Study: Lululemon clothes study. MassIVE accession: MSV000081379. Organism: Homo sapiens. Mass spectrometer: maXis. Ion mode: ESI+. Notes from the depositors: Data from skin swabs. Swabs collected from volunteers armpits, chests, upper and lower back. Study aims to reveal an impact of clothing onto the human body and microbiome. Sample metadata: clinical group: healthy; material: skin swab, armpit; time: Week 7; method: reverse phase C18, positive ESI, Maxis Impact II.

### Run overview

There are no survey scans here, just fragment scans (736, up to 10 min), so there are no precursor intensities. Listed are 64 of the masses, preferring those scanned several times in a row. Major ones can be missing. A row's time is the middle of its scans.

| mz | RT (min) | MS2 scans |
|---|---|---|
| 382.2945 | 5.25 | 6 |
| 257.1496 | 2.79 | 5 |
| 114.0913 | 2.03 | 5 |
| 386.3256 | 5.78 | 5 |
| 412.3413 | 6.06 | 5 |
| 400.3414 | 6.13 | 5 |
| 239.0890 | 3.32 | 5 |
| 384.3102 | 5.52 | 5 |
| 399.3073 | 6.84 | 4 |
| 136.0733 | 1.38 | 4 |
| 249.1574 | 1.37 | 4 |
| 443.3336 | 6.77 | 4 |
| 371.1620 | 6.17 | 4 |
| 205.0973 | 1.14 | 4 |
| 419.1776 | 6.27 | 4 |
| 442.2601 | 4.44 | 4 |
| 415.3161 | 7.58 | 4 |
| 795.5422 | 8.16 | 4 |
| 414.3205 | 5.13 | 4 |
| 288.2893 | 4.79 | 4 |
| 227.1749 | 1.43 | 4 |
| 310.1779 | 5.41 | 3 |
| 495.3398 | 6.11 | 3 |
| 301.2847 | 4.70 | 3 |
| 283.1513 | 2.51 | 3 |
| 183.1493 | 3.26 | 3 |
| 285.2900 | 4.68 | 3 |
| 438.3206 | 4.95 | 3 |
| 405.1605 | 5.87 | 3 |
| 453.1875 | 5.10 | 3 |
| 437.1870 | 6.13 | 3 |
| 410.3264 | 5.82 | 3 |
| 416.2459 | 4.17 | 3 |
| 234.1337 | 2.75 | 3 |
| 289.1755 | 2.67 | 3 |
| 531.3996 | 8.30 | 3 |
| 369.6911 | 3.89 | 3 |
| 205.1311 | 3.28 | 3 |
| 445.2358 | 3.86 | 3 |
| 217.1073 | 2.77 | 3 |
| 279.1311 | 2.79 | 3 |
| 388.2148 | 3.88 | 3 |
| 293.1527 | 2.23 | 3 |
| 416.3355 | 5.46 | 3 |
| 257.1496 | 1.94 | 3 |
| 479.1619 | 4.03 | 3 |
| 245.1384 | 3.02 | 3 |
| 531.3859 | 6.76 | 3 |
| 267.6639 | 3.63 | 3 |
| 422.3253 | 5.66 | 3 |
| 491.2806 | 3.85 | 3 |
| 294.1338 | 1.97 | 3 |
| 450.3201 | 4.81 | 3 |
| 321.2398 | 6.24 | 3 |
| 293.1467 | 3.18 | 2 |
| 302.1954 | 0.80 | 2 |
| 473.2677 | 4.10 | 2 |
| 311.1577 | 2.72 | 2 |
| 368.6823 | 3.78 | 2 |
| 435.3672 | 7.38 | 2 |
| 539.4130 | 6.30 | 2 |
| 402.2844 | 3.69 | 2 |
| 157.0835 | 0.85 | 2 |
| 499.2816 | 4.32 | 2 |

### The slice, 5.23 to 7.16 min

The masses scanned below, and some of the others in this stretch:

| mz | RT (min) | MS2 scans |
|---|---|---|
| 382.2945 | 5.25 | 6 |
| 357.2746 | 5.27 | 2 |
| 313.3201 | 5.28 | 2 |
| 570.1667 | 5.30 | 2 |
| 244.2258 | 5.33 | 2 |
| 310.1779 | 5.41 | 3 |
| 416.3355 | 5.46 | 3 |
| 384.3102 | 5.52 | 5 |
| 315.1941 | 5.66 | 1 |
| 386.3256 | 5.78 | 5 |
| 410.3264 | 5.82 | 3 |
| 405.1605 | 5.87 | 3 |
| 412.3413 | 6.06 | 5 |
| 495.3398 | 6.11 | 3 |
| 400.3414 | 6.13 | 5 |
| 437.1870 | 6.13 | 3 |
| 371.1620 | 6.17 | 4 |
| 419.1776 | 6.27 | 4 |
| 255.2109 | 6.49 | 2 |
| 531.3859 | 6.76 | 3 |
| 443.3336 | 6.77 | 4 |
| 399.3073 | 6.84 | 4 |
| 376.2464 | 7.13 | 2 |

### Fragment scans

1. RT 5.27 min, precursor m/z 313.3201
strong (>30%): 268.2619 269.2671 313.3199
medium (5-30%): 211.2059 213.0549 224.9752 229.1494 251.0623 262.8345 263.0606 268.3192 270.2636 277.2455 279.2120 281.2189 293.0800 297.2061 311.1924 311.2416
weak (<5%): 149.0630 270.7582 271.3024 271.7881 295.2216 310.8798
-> Best ion formula, uncertain: C19H41N2O+. This scan alone may not settle the call.

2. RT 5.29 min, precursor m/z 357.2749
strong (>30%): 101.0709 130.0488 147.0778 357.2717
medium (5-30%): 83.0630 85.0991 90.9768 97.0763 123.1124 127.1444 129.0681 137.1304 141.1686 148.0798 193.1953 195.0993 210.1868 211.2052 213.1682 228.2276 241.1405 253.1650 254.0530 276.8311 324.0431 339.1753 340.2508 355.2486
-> Likely Gln-C14:0, CCCCCCCCCCCCCC(=O)NC(CCC(N)=O)C(=O)O or a close isomer (C19H36N2O4, [M+H]+).

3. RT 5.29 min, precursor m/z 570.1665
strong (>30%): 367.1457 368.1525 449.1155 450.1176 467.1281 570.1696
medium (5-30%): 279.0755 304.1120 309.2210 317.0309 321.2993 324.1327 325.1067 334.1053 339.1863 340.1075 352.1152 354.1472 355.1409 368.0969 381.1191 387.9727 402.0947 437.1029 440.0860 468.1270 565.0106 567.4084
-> Likely Cc1cc(C)c(Nc2cc(S(=O)(=O)O)c(N)c3c2C(=O)c2ccccc2C3=O)c(C)c1CNC(=O)c1ccccc1 (C31H27N3O6S, [M+H]+).
Assigned peaks: 279.0755 C16H11N2O3+ | 324.1327 C18H18N3O3+ | 339.1863 C24H23N2+ | 368.0969 C20H18NO4S+ | 450.1176 C28H20NO3S+ | 570.1696 precursor
Structure candidates for C31H27N3O6S [M+H]+, most likely first: 83% Cc1cc(C)c(Nc2cc(S(=O)(=O)O)c(N)c3c2C(=O)c2ccccc2C3=O)c(C)c1CNC(=O)c1ccccc1 | 17% none of these

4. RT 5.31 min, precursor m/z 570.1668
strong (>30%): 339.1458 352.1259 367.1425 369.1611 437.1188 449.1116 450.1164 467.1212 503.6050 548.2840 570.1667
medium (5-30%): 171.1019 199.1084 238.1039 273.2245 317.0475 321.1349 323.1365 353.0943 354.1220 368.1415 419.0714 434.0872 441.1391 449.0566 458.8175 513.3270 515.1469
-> Likely Cc1cc(C)c(Nc2cc(S(=O)(=O)O)c(N)c3c2C(=O)c2ccccc2C3=O)c(C)c1CNC(=O)c1ccccc1 (C31H27N3O6S, [M+H]+).
Assigned peaks: 171.1019 C9H15O3+ | 199.1084 C9H15N2O3+ | 238.1039 C7H16N3O6+ | 354.1220 C22H16N3O2+ | 367.1425 C24H19N2O2+ | 434.0872 C27H16NO3S+ | 467.1212 C27H19N2O6+ | 515.1469 C30H27O6S+ | 570.1667 precursor
Structure candidates for C31H27N3O6S [M+H]+, most likely first: 79% Cc1cc(C)c(Nc2cc(S(=O)(=O)O)c(N)c3c2C(=O)c2ccccc2C3=O)c(C)c1CNC(=O)c1ccccc1 | 21% none of these

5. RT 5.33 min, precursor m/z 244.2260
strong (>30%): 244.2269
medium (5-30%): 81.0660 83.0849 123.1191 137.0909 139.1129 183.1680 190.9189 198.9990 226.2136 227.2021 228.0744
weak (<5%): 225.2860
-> The ion is C14H30NO2+.

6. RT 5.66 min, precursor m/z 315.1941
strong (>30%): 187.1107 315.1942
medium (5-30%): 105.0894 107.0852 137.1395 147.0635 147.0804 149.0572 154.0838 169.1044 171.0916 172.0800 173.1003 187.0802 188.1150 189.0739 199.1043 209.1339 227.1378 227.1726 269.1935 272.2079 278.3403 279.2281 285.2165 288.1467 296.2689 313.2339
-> Best ion formula, uncertain: C20H27O3+. Some main peaks are unassigned, so the spectrum may be mixed.

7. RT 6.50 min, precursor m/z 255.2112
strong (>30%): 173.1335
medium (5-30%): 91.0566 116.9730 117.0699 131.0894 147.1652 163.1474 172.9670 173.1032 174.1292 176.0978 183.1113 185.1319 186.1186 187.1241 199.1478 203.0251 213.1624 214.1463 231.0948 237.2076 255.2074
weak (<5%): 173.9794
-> Best ion formula, uncertain: C19H27+. May be an in-source fragment.

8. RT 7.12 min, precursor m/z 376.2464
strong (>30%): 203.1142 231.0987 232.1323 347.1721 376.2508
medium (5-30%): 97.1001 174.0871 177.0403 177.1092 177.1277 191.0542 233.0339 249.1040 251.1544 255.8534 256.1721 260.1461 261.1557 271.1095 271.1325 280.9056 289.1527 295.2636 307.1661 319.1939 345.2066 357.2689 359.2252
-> Losses from the precursor: CH5N to 345.2066. Fragments with one fitting formula: 97.1001 C7H13+.

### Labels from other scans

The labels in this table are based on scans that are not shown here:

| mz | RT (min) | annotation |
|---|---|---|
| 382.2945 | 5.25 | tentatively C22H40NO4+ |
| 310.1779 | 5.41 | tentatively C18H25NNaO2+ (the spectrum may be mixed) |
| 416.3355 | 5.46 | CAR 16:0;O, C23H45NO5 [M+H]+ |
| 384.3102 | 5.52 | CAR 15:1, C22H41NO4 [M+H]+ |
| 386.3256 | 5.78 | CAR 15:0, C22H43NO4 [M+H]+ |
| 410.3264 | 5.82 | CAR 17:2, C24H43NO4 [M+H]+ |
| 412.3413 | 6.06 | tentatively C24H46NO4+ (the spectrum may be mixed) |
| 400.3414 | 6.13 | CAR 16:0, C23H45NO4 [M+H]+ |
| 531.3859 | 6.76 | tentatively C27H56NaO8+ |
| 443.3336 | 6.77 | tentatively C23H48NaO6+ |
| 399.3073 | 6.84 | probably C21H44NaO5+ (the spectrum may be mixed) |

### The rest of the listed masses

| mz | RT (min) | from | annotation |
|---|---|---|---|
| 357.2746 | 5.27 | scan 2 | likely Gln-C14:0 or an isomer, C19H36N2O4 [M+H]+ |
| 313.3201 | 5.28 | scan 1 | tentatively C19H41N2O+ |
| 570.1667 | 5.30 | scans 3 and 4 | likely Cc1cc(C)c(Nc2cc(S(=O)(=O)O)c(N)c3c2C(=O)c2ccccc2C3=O)c(C)c1CNC(=O)c1ccccc1, C31H27N3O6S [M+H]+ |
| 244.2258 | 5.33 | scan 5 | probably C14H30NO2+ |
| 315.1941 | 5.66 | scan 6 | tentatively C20H27O3+ (the spectrum may be mixed) |
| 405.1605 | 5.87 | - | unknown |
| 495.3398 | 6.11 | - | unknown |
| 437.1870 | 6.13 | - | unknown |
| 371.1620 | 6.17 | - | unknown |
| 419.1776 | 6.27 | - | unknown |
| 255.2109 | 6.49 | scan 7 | tentatively C19H27+ |
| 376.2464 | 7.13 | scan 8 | unknown |